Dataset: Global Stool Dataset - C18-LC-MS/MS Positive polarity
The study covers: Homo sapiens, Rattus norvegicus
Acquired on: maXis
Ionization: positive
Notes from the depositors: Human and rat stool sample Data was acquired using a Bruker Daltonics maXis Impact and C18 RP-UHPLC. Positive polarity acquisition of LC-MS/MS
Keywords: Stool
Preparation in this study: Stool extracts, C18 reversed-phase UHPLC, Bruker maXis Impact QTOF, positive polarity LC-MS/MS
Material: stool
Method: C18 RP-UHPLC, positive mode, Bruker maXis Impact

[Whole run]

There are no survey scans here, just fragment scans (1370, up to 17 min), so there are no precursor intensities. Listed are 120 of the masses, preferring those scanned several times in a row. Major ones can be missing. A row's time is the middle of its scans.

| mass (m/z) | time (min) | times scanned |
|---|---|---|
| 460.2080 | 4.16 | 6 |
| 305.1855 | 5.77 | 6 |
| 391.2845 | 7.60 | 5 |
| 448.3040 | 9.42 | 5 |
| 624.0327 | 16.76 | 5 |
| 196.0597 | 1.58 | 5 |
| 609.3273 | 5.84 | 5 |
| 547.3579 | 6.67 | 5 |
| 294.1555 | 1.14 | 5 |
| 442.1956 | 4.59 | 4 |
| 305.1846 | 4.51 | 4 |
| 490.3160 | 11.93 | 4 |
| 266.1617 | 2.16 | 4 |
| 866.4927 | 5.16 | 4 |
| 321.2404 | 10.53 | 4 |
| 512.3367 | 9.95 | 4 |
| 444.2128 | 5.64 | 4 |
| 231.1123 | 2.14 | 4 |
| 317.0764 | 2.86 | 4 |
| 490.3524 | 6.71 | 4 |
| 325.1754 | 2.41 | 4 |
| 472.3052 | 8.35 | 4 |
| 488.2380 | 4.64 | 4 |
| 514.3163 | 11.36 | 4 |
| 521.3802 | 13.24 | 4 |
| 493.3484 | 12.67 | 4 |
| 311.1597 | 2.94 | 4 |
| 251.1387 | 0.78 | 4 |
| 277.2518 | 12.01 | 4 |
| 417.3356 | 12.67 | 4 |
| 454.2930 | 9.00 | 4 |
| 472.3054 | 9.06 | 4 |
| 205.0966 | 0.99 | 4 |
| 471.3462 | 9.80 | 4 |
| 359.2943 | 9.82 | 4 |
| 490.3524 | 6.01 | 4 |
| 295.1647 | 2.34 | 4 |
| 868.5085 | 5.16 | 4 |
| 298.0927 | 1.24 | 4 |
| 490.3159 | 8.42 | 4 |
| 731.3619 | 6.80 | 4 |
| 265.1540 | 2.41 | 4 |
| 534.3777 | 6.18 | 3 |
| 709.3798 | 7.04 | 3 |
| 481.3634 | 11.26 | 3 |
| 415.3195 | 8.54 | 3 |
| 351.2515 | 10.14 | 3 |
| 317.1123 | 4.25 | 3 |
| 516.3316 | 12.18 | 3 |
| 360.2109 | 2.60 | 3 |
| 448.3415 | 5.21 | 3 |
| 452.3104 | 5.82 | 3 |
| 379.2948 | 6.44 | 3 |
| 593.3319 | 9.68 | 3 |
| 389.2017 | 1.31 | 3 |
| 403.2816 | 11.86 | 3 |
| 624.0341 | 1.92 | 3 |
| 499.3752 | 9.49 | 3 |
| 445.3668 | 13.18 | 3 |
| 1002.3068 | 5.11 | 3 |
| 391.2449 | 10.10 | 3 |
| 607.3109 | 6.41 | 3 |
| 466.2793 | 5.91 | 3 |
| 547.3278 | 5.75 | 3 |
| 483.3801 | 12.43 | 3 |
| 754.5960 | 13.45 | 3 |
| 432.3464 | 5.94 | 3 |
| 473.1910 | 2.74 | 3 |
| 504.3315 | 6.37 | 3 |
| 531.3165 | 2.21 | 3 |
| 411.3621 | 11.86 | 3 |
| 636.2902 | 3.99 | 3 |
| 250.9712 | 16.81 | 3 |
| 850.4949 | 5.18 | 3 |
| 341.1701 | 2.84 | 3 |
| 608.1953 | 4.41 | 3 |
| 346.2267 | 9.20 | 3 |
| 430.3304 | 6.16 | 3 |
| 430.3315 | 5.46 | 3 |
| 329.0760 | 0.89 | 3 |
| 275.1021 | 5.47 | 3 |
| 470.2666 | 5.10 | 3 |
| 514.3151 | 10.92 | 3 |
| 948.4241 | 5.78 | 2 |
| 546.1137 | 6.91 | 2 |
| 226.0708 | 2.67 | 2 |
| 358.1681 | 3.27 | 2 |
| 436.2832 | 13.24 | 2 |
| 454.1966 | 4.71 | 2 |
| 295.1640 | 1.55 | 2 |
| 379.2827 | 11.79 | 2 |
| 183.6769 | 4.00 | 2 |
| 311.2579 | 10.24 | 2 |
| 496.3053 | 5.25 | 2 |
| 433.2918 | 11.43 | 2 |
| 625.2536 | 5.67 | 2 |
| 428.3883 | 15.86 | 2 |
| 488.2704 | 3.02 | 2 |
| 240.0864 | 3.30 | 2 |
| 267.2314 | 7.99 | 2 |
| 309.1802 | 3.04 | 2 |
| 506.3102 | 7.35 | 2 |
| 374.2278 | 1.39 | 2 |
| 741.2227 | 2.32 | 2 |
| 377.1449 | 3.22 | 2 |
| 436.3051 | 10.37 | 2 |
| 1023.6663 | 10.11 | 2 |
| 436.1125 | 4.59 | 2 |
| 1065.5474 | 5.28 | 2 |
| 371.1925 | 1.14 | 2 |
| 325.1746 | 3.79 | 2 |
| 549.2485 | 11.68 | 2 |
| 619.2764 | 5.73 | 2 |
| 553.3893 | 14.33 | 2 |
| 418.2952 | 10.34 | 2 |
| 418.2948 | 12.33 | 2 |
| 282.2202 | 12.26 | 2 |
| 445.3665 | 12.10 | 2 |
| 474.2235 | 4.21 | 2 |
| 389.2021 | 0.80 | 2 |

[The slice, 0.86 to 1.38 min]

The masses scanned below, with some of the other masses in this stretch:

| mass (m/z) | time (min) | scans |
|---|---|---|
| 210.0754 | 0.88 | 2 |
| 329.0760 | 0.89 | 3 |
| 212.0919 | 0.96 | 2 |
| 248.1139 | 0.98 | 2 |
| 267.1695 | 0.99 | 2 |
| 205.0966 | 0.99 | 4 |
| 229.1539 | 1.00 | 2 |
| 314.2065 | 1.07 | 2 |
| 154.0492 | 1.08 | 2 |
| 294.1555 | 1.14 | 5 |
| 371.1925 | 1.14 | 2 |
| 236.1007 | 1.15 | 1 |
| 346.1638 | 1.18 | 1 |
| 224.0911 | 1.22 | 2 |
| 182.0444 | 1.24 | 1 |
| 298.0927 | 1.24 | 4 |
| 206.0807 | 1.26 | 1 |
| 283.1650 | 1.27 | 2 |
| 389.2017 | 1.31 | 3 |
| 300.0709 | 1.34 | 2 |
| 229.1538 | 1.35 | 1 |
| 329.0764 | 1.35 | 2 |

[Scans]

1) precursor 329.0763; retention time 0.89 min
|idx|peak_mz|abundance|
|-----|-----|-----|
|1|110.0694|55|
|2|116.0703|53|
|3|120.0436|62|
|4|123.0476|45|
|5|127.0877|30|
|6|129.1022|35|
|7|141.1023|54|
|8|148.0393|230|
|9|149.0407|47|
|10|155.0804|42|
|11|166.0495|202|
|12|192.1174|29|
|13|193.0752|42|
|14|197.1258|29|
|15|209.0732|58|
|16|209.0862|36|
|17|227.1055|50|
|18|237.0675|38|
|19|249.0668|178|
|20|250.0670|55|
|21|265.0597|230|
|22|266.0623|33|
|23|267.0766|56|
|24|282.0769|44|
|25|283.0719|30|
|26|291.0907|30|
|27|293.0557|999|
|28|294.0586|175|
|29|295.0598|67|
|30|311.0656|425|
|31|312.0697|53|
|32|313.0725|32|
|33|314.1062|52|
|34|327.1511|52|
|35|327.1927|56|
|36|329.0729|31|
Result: Likely formula C16H12N2O6 ([M+H]+, ion C16H13N2O6+).
Possible structures for C16H12N2O6 [M+H]+ (probability):
O=C(O)c1cccc(N=CC=Nc2cccc(C(=O)O)c2O)c1O (22%)
2-[[2-(2-carboxyanilino)-2-oxoacetyl]amino]benzoic acid, O=C(Nc1ccccc1C(=O)O)C(=O)Nc1ccccc1C(=O)O (4%)
O=C(O)c1ccc(N=CC=Nc2ccc(C(=O)O)c(O)c2)cc1O (4%)
none of these (70%)
Assigned peaks:
m/z 329.0729 precursor
m/z 311.0656 C16H11N2O5+ loss of H2O
m/z 293.0557 C16H9N2O4+ loss of 2 H2O
m/z 267.0766 C15H11N2O3+ loss of CH2O3
m/z 265.0597 C15H9N2O3+ loss of CH2O2 + H2O
m/z 193.0752 C13H9N2+
m/z 166.0495 C8H8NO3+
m/z 148.0393 C8H6NO2+
m/z 120.0436 C7H6NO+

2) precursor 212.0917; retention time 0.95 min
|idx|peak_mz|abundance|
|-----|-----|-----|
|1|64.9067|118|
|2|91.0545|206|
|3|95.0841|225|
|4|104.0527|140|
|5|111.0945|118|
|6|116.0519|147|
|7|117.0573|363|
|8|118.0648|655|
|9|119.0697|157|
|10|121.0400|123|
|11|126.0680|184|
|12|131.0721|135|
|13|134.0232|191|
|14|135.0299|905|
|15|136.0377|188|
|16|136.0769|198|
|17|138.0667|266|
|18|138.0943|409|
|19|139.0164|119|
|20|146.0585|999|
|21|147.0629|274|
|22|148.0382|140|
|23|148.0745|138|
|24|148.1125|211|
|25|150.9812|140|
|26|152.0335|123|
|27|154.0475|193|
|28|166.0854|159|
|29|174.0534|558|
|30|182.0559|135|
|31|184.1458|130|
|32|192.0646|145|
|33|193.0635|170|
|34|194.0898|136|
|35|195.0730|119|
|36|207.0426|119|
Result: Mass differences fit CH2O2 to 166.0854, CH2O2 + H2O to 148.0745. By mass alone: 118.0648 C8H8N+, 91.0545 C7H7+. Possible markers: 91.0545 (benzyl or tropylium). No confident formula. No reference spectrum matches.

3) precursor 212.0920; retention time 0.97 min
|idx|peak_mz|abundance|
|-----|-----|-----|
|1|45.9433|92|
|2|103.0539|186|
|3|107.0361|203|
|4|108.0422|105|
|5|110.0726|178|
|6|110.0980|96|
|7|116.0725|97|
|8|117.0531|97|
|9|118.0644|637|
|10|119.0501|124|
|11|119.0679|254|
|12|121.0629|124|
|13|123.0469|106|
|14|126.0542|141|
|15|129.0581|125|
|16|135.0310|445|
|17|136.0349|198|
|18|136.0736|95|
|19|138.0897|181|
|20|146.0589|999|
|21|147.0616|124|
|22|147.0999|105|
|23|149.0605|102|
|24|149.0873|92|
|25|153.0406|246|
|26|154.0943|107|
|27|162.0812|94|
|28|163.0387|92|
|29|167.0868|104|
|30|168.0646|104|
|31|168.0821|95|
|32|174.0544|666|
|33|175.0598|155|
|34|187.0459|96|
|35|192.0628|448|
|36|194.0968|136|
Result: By mass alone: 118.0644 C8H8N+, 103.0539 C8H7+. Formula candidates: C10H14NO4+, score 0.26. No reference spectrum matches.

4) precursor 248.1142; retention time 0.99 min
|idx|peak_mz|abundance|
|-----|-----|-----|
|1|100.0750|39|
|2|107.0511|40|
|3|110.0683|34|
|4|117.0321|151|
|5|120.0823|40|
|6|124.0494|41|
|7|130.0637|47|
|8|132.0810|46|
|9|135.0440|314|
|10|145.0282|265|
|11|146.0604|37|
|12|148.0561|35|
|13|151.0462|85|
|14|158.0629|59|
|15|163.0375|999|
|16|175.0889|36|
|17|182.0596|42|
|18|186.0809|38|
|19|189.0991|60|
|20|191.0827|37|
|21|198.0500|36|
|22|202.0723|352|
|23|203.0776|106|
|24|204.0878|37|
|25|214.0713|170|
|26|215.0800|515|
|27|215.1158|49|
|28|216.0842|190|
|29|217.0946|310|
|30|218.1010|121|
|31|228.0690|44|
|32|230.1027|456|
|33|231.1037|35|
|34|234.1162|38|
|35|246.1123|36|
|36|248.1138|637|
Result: Tentative composition C11H14N5O2+. This scan alone may not settle the call.
Possible structures for C11H13N5O2 [M+H]+ (probability):
CC(CO)c1cn2c3nc[nH]c3c(=O)n(C)c2n1 (in silico) (11%)
none of these (89%)
Assigned peaks:
m/z 230.1027 C11H12N5O+ loss of H2O
m/z 217.0946 C10H11N5O+•
m/z 215.0800 C10H9N5O+•
m/z 214.0713 C10H8N5O+
m/z 202.0723 C9H8N5O+ loss of C2H6O
m/z 163.0375 C7H5N3O2+•
m/z 135.0440 C8H7O2+
m/z 132.0810 C9H10N+
m/z 130.0637 C9H8N+
m/z 124.0494 C5H6N3O+

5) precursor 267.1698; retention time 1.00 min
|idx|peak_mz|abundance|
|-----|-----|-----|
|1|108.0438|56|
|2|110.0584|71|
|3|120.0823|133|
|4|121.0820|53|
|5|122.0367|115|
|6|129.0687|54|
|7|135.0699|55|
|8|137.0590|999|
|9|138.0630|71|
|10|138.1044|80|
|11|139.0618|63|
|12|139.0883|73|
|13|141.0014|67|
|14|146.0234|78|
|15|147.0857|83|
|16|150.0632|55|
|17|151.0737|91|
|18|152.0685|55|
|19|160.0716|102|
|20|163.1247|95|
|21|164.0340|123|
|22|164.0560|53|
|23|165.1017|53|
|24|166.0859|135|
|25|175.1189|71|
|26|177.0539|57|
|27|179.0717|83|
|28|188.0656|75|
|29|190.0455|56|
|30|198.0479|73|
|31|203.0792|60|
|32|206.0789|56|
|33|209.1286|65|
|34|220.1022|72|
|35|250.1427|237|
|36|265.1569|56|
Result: Likely formula C14H22N2O3 ([M+H]+, ion C14H23N2O3+).
Possible structures for C14H22N2O3 [M+H]+ (probability):
COc1cc(CCC(=O)NCCCCN)ccc1O (15%)
NCCCCNC(=O)CCCc1ccc(O)c(O)c1 (in silico) (3%)
none of these (82%)
Assigned peaks:
m/z 250.1427 C14H20NO3+ loss of NH3
m/z 209.1286 C11H17N2O2+ loss of C3H6O
m/z 166.0859 C9H12NO2+
m/z 165.1017 C9H13N2O+
m/z 137.0590 C8H9O2+
m/z 129.0687 C10H9+
m/z 122.0367 C7H6O2+•
m/z 108.0438 C6H6NO+

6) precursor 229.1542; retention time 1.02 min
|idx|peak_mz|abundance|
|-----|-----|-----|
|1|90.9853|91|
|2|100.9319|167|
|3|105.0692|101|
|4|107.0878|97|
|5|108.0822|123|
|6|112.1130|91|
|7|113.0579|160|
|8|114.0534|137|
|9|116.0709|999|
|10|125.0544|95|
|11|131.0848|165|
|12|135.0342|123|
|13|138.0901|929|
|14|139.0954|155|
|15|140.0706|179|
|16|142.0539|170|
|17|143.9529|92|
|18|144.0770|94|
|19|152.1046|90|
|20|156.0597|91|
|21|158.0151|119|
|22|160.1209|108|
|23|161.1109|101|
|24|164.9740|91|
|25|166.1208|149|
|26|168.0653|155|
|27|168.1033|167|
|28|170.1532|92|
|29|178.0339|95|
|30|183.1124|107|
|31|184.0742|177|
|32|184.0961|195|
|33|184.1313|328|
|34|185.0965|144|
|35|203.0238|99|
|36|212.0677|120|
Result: Likely formula C11H20N2O3 ([M+H]+, ion C11H21N2O3+).
Assigned peaks:
m/z 184.0961 C9H14NO3+ loss of C2H7N
m/z 183.1124 C9H15N2O2+ loss of C2H6O
m/z 170.1532 C10H20NO+ loss of CHNO2
m/z 140.0706 C7H10NO2+ loss of C4H11NO
m/z 138.0901 C8H12NO+ loss of C3H9NO2
m/z 131.0848 C10H11+
m/z 116.0709 C5H10NO2+
m/z 105.0692 C8H9+

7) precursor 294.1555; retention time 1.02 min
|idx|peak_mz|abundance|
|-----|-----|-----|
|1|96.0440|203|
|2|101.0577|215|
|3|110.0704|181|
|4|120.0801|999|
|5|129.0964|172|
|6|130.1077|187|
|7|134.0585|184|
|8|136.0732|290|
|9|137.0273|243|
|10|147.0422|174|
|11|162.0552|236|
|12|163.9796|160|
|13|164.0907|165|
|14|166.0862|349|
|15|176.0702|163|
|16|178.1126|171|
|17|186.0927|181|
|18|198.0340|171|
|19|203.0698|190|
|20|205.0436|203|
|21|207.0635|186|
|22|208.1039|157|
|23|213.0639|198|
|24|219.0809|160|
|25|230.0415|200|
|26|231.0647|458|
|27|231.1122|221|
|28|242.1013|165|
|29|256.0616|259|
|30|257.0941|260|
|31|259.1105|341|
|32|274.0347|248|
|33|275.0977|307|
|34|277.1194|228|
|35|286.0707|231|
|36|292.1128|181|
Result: By mass alone: 120.0801 C8H10N+, 110.0704 C5H8N3+. Possible markers: 120.0801 (phenylalanine immonium), 110.0704 (histidine immonium). No confident formula. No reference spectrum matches.

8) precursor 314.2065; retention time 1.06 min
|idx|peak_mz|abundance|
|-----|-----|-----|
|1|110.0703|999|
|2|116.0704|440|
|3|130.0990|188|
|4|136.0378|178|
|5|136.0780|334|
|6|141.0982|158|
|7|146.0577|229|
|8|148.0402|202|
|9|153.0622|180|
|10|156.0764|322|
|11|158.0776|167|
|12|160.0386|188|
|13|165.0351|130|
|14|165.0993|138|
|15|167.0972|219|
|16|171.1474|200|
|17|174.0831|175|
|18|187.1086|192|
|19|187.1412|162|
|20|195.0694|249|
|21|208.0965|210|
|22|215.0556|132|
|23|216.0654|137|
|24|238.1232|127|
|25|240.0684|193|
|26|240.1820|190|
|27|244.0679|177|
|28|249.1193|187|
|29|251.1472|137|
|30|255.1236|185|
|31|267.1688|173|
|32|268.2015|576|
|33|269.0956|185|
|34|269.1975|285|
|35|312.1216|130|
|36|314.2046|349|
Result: Tentative composition C15H28N3O4+. This scan alone may not settle the call.

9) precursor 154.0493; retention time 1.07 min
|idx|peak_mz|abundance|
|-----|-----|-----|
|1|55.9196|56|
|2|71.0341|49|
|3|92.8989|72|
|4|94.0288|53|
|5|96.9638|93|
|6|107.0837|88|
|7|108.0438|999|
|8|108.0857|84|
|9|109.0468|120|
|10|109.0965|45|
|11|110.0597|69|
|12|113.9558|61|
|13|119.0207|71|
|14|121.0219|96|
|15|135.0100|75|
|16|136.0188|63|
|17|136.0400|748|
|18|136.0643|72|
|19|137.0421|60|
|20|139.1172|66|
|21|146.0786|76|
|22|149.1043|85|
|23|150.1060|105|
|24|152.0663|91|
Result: Likely formula C7H7NO3 ([M+H]+, ion C7H8NO3+). This scan alone may not settle the call.
Possible structures for C7H7NO3 [M+H]+ (probability):
5-Aminosalicylic acid, Nc1ccc(O)c(C(=O)O)c1 (20%)
O=C1C=CC(CO)=CC1=NO (6%)
3-Hydroxyanthranilic acid, Nc1c(O)cccc1C(=O)O (4%)
2-Amino-5-hydroxybenzoic acid, Nc1ccc(O)cc1C(=O)O (3%)
none of these (67%)
Assigned peaks:
m/z 110.0597 C6H8NO+ loss of CO2
m/z 108.0438 C6H6NO+ loss of CH2O2
m/z 94.0288 C5H4NO+ loss of C2H4O2

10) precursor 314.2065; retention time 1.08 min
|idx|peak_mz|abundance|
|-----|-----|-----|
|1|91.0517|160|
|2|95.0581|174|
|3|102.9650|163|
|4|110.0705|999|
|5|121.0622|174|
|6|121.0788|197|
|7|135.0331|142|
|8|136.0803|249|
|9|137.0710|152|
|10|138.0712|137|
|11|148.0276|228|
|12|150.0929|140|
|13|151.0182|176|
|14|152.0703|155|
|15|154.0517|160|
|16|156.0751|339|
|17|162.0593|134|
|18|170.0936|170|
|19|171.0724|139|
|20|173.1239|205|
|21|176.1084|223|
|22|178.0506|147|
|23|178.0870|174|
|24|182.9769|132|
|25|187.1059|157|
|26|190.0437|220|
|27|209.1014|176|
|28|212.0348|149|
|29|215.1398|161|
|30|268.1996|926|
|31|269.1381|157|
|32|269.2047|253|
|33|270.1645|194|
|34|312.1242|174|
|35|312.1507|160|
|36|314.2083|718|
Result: Tentative composition C15H28N3O4+. This scan alone may not settle the call.

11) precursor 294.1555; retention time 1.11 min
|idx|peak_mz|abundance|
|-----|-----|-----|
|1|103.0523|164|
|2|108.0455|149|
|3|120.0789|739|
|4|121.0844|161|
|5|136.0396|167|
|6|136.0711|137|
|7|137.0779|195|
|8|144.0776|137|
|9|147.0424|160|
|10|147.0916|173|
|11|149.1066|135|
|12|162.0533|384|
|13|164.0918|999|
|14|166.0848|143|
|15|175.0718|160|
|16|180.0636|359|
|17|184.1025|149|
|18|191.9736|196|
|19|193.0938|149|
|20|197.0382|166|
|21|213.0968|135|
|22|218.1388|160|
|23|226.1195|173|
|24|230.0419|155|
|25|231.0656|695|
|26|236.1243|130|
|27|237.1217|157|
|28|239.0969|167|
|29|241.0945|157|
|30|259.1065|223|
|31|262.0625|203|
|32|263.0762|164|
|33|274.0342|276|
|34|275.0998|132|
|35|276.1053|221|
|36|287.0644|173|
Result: By mass alone: 149.1066 C9H13N2+, 147.0916 C9H11N2+. No confident formula. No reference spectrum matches.

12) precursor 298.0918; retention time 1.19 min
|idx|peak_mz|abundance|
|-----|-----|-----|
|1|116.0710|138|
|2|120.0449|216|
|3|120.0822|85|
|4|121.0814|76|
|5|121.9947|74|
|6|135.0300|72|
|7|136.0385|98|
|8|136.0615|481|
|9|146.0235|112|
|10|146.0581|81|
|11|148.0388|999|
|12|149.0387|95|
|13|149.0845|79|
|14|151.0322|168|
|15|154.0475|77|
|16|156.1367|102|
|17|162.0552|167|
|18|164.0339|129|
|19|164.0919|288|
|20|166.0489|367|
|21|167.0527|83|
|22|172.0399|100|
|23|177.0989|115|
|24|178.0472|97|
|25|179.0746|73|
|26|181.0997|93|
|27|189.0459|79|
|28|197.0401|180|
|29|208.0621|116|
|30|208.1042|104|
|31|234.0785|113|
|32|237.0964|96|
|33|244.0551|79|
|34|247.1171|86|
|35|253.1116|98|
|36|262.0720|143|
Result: Tentative composition C13H16NO7+.
Assigned peaks:
m/z 166.0489 C8H8NO3+
m/z 164.0339 C8H6NO3+
m/z 162.0552 C9H8NO2+
m/z 148.0388 C8H6NO2+
m/z 136.0385 C7H6NO2+
m/z 120.0449 C7H6NO+
m/z 116.0710 C5H10NO2+

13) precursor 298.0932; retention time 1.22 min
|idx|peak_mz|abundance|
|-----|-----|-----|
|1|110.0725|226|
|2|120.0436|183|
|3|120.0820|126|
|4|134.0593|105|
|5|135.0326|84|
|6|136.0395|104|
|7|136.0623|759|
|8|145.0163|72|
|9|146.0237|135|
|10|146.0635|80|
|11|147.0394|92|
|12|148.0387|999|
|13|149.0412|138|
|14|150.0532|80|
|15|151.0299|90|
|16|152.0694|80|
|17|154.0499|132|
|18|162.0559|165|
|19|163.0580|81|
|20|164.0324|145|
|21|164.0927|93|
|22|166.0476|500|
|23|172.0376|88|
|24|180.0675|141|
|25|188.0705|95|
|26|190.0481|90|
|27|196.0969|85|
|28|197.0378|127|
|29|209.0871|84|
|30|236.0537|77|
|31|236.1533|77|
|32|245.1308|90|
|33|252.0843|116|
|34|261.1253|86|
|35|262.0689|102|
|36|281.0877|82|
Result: Tentative composition C13H16NO7+. This scan alone may not settle the call.

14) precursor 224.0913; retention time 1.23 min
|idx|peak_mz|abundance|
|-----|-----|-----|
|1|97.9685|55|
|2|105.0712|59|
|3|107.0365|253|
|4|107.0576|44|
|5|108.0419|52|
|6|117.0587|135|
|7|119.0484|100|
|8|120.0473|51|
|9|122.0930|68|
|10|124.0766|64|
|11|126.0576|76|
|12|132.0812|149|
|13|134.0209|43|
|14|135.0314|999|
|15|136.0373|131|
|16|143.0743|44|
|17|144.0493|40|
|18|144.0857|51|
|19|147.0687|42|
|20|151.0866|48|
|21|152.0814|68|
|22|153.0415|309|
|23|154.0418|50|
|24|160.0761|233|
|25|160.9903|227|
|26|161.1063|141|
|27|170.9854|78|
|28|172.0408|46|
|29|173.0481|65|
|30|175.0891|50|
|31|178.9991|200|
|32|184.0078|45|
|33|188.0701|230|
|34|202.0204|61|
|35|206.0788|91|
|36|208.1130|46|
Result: Likely formula C11H13NO4 ([M+H]+, ion C11H14NO4+). This scan alone may not settle the call.
Assigned peaks:
m/z 188.0701 C11H10NO2+ loss of 2 H2O
m/z 160.0761 C10H10NO+ loss of CH2O2 + H2O
m/z 153.0415 C7H7NO3+•
m/z 135.0314 C7H5NO2+•
m/z 132.0812 C9H10N+ loss of C2H4O4
m/z 119.0484 C8H7O+
m/z 107.0365 C6H5NO+•

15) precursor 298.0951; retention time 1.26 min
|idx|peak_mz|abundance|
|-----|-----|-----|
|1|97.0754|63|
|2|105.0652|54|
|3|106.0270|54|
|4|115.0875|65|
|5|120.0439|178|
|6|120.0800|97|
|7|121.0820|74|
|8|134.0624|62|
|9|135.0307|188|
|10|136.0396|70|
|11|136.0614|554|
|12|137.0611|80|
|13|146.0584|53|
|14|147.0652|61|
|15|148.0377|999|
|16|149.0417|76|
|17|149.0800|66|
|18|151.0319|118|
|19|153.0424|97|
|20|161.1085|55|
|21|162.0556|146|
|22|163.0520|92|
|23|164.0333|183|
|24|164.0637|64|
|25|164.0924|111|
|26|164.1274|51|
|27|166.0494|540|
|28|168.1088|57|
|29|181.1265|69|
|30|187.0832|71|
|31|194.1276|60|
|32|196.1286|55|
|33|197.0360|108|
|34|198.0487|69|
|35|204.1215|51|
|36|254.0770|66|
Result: Tentative composition C11H16N5O3S+. This scan alone may not settle the call.
Assigned peaks:
m/z 197.0360 C6H7N5OS+•
m/z 194.1276 C10H16N3O+
m/z 166.0494 C8H8NO3+
m/z 164.0924 C7H10N5+
m/z 164.0333 C8H6NO3+
m/z 151.0319 C7H7N2S+
m/z 148.0377 C6H4N4O+•
m/z 147.0652 C7H7N4+
m/z 136.0614 C5H6N5+
m/z 136.0396 C7H6NO2+
m/z 135.0307 C7H5NO2+•
m/z 134.0624 C5H12NOS+
m/z 120.0800 C8H10N+
m/z 120.0439 C7H6NO+
m/z 105.0652 C3H9N2O2+
m/z 97.0754 C5H9N2+

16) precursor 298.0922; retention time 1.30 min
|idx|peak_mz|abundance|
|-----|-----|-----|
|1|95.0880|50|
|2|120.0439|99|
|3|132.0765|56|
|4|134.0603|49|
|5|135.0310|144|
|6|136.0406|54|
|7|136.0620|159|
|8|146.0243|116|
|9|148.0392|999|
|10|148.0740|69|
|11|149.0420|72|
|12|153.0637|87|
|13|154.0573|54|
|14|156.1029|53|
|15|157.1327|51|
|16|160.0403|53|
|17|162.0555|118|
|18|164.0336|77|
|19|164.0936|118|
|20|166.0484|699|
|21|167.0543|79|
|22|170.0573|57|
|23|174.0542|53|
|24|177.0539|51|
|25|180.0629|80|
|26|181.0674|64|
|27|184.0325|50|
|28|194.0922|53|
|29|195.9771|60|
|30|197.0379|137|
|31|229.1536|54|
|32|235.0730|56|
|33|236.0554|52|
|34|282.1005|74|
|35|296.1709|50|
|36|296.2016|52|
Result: Likely formula C13H15NO7 ([M+H]+, ion C13H16NO7+). This scan alone may not settle the call.
Assigned peaks:
m/z 236.0554 C11H10NO5+ loss of C2H6O2
m/z 177.0539 C10H9O3+
m/z 174.0542 C10H8NO2+
m/z 166.0484 C8H8NO3+
m/z 164.0336 C8H6NO3+
m/z 148.0392 C8H6NO2+
m/z 135.0310 C7H5NO2+•
m/z 134.0603 C8H8NO+
m/z 120.0439 C7H6NO+

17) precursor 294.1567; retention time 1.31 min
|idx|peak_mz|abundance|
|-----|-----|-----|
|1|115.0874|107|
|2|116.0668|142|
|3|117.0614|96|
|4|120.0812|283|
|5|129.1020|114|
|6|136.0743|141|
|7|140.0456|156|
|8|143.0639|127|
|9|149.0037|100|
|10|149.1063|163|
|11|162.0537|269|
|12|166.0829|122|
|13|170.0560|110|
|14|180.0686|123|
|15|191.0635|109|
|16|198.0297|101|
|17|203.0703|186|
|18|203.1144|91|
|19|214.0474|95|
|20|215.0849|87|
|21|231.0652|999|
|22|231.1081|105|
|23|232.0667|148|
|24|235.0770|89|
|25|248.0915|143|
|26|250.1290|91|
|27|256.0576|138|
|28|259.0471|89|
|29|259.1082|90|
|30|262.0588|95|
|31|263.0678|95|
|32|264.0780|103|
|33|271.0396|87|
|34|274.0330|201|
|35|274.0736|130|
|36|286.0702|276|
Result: By mass alone: 149.1063 C9H13N2+, 129.1020 C6H13N2O+, 120.0812 C8H10N+. Possible markers: 120.0812 (phenylalanine immonium). No confident formula. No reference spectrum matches.

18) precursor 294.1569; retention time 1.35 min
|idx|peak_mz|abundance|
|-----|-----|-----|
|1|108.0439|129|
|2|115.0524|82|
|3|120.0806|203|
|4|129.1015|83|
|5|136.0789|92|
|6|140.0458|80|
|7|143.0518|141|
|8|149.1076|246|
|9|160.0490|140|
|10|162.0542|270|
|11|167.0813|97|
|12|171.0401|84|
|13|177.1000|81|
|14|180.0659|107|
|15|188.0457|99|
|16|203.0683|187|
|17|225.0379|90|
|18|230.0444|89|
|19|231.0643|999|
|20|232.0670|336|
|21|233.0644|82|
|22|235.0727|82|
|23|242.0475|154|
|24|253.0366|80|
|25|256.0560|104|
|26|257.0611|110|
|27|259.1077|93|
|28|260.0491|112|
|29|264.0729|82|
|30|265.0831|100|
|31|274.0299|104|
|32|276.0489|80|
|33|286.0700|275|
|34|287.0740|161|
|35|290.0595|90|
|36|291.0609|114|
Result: By mass alone: 120.0806 C8H10N+. Possible markers: 120.0806 (phenylalanine immonium). No confident formula. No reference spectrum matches.

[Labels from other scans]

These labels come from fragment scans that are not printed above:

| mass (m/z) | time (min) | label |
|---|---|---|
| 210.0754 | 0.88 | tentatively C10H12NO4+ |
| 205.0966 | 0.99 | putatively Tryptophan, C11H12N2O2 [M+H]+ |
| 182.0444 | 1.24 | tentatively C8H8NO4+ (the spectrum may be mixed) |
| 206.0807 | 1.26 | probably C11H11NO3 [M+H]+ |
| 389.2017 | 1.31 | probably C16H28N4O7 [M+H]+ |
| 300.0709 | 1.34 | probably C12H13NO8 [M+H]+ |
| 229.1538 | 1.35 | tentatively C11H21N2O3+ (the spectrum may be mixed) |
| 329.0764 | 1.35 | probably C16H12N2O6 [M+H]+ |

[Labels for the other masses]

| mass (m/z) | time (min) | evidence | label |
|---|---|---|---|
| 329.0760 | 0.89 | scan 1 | probably C16H12N2O6 [M+H]+ |
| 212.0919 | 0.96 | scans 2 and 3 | unlabelled |
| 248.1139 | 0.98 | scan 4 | tentatively C11H14N5O2+ |
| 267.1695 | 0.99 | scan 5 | probably C14H22N2O3 [M+H]+ |
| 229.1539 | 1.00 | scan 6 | probably C11H20N2O3 [M+H]+ |
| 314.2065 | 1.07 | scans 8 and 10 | tentatively C15H28N3O4+ |
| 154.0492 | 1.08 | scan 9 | probably C7H7NO3 [M+H]+ |
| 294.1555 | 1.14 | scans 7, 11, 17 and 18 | unlabelled |
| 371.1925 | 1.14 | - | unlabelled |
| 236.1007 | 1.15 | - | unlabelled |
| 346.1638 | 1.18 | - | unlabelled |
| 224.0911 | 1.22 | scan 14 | probably C11H13NO4 [M+H]+ |
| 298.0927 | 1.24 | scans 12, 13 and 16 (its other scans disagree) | probably C13H15NO7 [M+H]+ |
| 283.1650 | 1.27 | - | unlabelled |